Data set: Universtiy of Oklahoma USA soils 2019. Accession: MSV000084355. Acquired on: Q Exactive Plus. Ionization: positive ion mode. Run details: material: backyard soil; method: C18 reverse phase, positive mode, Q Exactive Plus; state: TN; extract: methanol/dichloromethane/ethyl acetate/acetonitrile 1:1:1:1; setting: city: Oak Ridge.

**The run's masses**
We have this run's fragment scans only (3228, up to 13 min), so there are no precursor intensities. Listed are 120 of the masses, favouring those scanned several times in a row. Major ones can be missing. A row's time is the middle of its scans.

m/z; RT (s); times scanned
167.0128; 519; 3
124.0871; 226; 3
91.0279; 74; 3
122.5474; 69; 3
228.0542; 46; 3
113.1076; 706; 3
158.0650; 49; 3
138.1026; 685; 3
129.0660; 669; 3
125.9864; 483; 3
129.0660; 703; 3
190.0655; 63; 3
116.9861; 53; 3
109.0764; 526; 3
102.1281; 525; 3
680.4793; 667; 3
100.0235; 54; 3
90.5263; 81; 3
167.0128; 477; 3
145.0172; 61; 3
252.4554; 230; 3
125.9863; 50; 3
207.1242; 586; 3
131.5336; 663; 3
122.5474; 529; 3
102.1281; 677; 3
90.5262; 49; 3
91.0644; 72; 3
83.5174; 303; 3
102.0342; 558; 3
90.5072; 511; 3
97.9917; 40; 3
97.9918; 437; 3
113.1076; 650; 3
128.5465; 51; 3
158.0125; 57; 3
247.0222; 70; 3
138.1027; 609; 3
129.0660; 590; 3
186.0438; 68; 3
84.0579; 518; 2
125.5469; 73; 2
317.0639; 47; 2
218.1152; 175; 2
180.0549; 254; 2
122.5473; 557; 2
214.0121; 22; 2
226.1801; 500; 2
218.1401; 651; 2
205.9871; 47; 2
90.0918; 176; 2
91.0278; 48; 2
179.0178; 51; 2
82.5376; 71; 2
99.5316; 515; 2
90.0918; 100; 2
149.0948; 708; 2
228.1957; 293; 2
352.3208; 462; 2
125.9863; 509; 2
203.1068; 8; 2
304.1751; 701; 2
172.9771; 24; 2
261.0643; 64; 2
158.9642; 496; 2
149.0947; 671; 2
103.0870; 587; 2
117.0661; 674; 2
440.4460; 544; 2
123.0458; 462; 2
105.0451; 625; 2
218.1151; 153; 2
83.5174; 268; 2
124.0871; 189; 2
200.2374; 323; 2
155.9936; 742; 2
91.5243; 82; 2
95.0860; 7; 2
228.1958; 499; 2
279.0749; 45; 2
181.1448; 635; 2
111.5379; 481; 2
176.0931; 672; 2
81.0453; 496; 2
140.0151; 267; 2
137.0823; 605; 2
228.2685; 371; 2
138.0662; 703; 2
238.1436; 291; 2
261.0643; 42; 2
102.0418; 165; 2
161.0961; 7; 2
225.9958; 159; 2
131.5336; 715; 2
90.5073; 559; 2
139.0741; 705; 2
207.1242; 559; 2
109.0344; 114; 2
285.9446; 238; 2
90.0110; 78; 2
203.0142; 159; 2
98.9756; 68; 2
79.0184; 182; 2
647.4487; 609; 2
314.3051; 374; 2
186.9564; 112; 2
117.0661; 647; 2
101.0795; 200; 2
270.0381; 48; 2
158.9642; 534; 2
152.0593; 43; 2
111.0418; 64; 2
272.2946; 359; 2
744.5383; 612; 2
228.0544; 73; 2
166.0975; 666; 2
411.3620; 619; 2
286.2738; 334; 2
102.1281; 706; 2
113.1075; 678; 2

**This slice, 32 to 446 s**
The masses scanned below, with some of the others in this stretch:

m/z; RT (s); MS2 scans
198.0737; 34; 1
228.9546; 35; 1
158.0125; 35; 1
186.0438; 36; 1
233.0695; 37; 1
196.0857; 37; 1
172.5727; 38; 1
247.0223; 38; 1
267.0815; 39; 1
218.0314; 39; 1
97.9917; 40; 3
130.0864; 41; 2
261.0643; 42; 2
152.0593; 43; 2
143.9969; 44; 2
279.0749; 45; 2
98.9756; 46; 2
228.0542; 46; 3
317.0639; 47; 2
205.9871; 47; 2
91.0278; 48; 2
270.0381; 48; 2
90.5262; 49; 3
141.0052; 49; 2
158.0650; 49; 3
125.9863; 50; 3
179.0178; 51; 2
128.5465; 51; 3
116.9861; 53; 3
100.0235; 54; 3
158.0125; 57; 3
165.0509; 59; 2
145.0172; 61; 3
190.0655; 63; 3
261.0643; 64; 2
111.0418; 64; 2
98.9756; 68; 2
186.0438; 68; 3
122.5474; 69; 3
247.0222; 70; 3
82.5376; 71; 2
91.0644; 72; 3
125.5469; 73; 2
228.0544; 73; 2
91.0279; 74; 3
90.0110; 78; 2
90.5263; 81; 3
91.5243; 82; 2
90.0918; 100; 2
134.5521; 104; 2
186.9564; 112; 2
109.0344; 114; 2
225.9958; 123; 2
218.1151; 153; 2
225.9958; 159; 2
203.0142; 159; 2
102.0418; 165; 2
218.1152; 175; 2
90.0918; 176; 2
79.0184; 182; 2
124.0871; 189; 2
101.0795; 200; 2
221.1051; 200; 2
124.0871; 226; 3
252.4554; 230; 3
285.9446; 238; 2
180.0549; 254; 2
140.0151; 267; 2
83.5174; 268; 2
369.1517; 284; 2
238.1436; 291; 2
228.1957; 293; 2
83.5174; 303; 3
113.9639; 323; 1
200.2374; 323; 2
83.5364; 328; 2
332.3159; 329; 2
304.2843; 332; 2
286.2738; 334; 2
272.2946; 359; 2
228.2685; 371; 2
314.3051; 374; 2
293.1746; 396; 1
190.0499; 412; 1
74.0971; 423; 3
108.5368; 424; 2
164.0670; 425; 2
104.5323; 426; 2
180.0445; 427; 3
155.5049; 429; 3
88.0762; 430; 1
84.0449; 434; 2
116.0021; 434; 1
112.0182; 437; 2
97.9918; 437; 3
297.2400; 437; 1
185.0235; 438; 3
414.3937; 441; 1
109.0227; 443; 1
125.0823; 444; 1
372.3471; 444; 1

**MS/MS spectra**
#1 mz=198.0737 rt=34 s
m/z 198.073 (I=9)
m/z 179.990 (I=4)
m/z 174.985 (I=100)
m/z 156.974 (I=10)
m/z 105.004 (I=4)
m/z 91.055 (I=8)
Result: Composition C7H13NNaO4+; not identified further. Another ion of the same compound would help confirm this. Some main peaks are unassigned, so the spectrum may be mixed.

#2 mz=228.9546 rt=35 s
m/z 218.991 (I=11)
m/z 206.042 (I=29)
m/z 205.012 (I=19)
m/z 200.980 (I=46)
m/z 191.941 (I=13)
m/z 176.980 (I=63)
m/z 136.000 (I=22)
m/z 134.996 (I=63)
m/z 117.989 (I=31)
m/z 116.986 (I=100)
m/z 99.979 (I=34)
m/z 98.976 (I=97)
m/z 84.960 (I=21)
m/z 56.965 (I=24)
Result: Reads as inorganic or metal-containing ion.

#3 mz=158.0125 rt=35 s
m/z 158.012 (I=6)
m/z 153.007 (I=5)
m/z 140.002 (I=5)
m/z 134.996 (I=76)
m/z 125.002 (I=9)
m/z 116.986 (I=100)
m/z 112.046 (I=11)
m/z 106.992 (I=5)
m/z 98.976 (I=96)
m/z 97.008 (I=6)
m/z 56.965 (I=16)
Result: Likely calcium adduct ion: CaC4H8NO3+.

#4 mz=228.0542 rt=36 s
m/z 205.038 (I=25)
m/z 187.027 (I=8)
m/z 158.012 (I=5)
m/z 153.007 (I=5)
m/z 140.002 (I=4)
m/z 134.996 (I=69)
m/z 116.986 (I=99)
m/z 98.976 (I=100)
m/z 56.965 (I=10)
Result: Likely calcium adduct ion: CaC8H14NO4+.

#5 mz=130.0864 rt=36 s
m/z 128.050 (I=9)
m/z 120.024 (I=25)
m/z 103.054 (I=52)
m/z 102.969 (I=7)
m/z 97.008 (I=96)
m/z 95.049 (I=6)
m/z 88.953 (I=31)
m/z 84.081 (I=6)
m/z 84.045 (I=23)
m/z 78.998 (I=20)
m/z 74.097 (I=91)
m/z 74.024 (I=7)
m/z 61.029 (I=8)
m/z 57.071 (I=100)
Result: Neutral losses: C2H6O to 84.045. Ion C6H12NO2+, likely [M+H]+ of C6H11NO2; structure open.

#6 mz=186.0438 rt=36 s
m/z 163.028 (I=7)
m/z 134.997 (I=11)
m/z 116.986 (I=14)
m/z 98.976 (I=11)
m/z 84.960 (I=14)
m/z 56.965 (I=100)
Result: Likely calcium adduct ion: CaC6H12NO3+.

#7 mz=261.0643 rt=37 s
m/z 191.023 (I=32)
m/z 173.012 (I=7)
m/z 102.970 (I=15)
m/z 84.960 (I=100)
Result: Likely calcium adduct ion: CaC9H17O6+.

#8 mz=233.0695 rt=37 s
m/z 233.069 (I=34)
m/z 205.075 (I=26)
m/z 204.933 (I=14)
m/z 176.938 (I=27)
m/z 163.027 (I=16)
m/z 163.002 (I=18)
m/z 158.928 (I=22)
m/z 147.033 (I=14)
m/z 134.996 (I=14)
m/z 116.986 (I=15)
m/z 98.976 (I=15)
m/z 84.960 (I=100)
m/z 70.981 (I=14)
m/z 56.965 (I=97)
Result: Likely calcium adduct ion: CaC8H17O5+.

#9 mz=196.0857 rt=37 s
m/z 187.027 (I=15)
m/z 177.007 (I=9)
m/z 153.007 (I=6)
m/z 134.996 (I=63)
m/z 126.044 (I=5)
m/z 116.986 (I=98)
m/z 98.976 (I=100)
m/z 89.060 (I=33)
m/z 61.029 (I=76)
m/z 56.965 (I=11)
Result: Likely calcium adduct ion: CaC5H18NO4+.

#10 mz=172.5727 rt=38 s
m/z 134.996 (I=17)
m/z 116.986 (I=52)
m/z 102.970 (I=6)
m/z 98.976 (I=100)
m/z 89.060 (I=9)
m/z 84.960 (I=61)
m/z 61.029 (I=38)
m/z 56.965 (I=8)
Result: Reads as inorganic or metal-containing ion. This scan alone may not settle the call.

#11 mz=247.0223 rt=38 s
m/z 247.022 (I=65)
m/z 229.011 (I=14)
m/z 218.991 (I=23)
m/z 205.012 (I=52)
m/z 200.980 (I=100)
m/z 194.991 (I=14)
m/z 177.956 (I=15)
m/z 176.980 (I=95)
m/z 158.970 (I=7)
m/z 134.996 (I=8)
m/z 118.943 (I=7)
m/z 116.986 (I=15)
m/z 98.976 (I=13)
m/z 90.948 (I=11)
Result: Reads as inorganic or metal-containing ion.

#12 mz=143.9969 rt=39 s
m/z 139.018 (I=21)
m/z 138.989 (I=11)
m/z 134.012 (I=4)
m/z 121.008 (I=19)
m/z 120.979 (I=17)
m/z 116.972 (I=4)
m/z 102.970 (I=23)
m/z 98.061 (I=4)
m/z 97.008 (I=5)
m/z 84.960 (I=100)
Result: Likely calcium adduct ion: CaC4H5N2Na+.

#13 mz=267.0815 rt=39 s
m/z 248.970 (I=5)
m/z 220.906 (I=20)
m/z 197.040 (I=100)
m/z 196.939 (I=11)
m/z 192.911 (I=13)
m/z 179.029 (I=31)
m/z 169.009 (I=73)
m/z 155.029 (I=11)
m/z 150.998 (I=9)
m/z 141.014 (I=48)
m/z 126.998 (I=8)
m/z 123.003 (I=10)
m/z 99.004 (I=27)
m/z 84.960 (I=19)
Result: Ranked ion formulas (unconfirmed): C10H20O4PS+, score 0.15.

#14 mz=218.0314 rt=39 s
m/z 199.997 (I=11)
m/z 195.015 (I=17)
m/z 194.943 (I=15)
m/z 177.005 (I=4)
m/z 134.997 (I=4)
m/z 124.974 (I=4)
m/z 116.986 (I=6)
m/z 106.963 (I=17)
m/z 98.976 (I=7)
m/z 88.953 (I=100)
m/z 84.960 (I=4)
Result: Reads as inorganic or metal-containing ion.

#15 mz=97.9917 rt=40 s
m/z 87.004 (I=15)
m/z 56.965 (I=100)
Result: Reads as inorganic or metal-containing ion. This scan alone may not settle the call.

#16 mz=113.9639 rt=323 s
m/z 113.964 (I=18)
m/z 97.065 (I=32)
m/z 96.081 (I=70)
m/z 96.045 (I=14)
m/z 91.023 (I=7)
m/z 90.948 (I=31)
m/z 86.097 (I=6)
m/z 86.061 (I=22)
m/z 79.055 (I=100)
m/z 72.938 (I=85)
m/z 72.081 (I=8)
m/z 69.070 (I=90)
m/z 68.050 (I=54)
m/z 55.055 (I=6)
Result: Likely iron adduct ion: FeC2H4NO+.

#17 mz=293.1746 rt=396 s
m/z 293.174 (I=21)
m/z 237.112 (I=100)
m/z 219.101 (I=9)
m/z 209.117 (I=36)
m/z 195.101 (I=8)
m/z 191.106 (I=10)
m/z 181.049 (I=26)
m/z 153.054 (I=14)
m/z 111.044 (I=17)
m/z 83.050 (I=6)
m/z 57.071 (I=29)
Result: Ion C17H25O4+, likely [M+H]+ of C17H24O4; structure open.

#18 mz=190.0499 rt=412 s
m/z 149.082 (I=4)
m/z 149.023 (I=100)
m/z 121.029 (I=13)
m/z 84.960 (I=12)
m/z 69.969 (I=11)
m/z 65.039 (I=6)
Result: Ion formula probably C10H8NO3+. This scan alone may not settle the call.

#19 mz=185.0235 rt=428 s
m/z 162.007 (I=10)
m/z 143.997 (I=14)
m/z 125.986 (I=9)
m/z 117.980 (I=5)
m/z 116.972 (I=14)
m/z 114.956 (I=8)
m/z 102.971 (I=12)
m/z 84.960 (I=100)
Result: Likely calcium adduct ion: CaC5H9N2O3+.

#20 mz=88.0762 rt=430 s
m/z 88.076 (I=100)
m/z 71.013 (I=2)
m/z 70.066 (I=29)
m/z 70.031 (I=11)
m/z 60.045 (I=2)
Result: Neutral losses: H2O to 70.066. Ion C4H10NO+, likely [M+H]+ of C4H9NO; structure open.
Possible structures for C4H9NO [M+H]+ (probability): 2-(1-Aziridinyl)ethanol, OCCN1CC1, p=0.34; 2-aminobut-3-en-2-ol, C=CC(C)(N)O, p=0.05; 4-iminobutan-2-ol, CC(O)CC=N, p=0.04; something else, p=0.57

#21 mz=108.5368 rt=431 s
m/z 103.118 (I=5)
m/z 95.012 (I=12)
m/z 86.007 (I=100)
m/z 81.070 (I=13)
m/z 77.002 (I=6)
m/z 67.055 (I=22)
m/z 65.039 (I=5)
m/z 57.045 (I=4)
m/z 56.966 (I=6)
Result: Unassigned.

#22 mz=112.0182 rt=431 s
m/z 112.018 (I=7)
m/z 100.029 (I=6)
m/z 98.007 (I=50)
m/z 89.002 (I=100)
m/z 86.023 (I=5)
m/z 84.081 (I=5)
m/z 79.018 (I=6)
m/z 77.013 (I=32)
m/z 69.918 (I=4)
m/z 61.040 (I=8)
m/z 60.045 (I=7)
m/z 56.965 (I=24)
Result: Small ions: 60.045 C2H6NO+.

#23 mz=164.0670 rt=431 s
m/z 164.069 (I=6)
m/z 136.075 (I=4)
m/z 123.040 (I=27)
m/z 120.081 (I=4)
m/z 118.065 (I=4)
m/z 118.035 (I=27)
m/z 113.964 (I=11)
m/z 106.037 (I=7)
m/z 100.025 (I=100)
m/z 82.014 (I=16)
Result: Likely magnesium adduct ion: MgC6H10N3O+.

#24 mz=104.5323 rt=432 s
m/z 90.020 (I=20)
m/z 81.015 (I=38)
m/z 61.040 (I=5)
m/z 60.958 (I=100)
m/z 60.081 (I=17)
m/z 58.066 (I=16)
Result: Unknown.

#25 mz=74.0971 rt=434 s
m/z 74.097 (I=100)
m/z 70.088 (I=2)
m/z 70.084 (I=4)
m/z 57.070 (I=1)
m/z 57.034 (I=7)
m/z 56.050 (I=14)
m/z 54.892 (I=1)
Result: Ion formula probably C4H12N+.

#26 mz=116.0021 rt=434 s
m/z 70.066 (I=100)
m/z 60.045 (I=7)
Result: No confident match or formula.

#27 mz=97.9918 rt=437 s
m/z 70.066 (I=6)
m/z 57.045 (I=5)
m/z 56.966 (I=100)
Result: Reads as inorganic or metal-containing ion. This scan alone may not settle the call.

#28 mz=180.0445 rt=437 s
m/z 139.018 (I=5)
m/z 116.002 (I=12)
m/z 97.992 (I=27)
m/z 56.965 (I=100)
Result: Likely calcium adduct ion: CaC6H10N3O+.

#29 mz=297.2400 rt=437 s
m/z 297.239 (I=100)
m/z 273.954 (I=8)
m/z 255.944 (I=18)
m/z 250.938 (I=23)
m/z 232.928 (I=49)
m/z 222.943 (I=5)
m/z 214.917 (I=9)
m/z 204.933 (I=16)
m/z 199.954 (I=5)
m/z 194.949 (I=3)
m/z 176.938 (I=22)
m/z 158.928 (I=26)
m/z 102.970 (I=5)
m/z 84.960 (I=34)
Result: Reads as inorganic or metal-containing ion.

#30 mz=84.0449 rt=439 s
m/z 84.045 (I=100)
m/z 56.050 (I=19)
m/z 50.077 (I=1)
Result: Neutral losses: CO to 56.050. Composition C4H6NO+; not identified further. This scan alone may not settle the call.

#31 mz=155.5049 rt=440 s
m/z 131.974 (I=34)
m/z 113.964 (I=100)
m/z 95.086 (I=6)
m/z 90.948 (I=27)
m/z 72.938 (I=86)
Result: Reads as inorganic or metal-containing ion.

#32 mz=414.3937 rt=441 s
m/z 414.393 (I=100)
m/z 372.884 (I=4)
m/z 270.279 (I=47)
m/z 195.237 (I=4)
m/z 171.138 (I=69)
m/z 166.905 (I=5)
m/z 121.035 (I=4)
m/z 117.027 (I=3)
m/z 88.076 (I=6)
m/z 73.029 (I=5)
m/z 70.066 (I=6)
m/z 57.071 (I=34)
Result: Ion formula probably C25H52NO3+.

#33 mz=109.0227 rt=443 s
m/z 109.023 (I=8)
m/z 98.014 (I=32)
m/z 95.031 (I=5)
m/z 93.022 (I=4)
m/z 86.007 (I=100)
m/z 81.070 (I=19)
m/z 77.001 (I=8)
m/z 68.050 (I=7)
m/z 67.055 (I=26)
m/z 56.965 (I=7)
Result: No confident match or formula.

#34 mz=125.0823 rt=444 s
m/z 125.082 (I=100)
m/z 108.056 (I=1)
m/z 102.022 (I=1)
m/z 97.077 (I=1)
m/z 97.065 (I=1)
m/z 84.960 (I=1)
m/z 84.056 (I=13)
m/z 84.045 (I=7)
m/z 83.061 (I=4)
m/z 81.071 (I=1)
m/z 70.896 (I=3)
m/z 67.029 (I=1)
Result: Small ions: 97.077 C5H9N2+, 97.065 C6H9O+, 84.045 C4H6NO+, 83.061 C4H7N2+.

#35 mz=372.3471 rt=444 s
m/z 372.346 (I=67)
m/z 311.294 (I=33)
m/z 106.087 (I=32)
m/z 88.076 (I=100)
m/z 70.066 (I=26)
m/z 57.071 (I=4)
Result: Ion C22H46NO3+, likely [M+H]+ of C22H45NO3; structure open. Class: Fatty Acyls.

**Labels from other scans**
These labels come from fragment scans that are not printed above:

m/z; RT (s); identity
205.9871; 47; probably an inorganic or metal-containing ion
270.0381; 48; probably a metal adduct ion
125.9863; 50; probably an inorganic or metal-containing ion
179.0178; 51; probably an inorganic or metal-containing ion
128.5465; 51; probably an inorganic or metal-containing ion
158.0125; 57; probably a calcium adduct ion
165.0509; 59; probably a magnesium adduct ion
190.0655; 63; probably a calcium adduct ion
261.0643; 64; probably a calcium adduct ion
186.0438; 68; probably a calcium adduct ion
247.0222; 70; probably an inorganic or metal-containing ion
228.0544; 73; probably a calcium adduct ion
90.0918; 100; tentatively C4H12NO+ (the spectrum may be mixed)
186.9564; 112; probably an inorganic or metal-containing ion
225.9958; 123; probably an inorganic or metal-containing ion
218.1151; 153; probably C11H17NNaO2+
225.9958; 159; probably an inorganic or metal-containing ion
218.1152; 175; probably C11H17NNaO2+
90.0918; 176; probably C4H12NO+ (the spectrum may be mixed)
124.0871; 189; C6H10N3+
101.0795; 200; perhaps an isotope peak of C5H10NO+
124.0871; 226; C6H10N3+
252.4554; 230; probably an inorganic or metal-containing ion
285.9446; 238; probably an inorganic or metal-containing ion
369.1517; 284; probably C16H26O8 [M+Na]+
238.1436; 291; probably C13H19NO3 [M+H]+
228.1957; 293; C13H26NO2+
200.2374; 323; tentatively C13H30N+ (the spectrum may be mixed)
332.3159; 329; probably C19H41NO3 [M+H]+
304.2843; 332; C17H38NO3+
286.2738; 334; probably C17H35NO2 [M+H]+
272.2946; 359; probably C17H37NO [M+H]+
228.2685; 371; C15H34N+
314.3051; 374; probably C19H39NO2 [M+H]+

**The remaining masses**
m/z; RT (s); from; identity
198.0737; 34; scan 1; probably C7H13NNaO4+ (the spectrum may be mixed)
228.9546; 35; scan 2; probably an inorganic or metal-containing ion
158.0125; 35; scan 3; probably a calcium adduct ion
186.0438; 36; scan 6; probably a calcium adduct ion
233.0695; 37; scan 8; probably a calcium adduct ion
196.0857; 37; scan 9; probably a calcium adduct ion
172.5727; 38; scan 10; probably an inorganic or metal-containing ion
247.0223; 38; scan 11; probably an inorganic or metal-containing ion
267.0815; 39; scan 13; unknown
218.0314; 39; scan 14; probably an inorganic or metal-containing ion
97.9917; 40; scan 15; probably an inorganic or metal-containing ion
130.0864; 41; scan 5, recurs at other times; probably C6H11NO2 [M+H]+ (perhaps background, or a peak's tail)
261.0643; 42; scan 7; probably a calcium adduct ion
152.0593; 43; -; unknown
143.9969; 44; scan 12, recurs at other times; probably a calcium adduct ion (perhaps background, or a peak's tail)
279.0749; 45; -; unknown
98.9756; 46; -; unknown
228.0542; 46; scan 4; probably a calcium adduct ion
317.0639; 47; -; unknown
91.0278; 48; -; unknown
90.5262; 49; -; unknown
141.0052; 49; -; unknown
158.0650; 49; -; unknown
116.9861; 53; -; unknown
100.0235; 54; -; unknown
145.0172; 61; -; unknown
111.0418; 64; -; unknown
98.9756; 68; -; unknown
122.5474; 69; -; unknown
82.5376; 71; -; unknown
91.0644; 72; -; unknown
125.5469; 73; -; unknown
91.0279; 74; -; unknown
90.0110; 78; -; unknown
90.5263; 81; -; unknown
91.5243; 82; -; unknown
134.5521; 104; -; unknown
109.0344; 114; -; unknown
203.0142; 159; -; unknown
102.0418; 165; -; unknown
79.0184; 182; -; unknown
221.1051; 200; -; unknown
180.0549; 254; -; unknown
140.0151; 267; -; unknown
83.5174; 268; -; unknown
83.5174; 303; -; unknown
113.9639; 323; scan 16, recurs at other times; probably an iron adduct ion (perhaps background, or a peak's tail)
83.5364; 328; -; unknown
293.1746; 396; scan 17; probably C17H24O4 [M+H]+
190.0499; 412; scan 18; tentatively C10H8NO3+
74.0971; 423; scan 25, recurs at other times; tentatively C4H12N+ (perhaps background, or a peak's tail)
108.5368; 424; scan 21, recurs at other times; unknown (perhaps background, or a peak's tail)
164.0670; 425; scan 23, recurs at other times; probably a magnesium adduct ion (perhaps background, or a peak's tail)
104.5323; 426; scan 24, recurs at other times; unknown (perhaps background, or a peak's tail)
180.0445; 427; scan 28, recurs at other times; probably a calcium adduct ion (perhaps background, or a peak's tail)
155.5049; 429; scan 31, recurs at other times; probably an inorganic or metal-containing ion (perhaps background, or a peak's tail)
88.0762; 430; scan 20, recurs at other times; probably C4H9NO [M+H]+ (perhaps background, or a peak's tail)
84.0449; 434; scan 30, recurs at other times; probably C4H6NO+ (perhaps background, or a peak's tail)
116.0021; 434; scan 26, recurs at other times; unknown (perhaps background, or a peak's tail)
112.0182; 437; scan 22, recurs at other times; unknown (perhaps background, or a peak's tail)
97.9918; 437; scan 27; probably an inorganic or metal-containing ion
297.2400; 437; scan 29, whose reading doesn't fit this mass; unknown
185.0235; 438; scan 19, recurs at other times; probably a calcium adduct ion (perhaps background, or a peak's tail)
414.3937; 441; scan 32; tentatively C25H52NO3+
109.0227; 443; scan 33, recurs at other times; unknown (perhaps background, or a peak's tail)
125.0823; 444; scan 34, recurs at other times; unknown (perhaps background, or a peak's tail)
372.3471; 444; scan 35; probably C22H45NO3 [M+H]+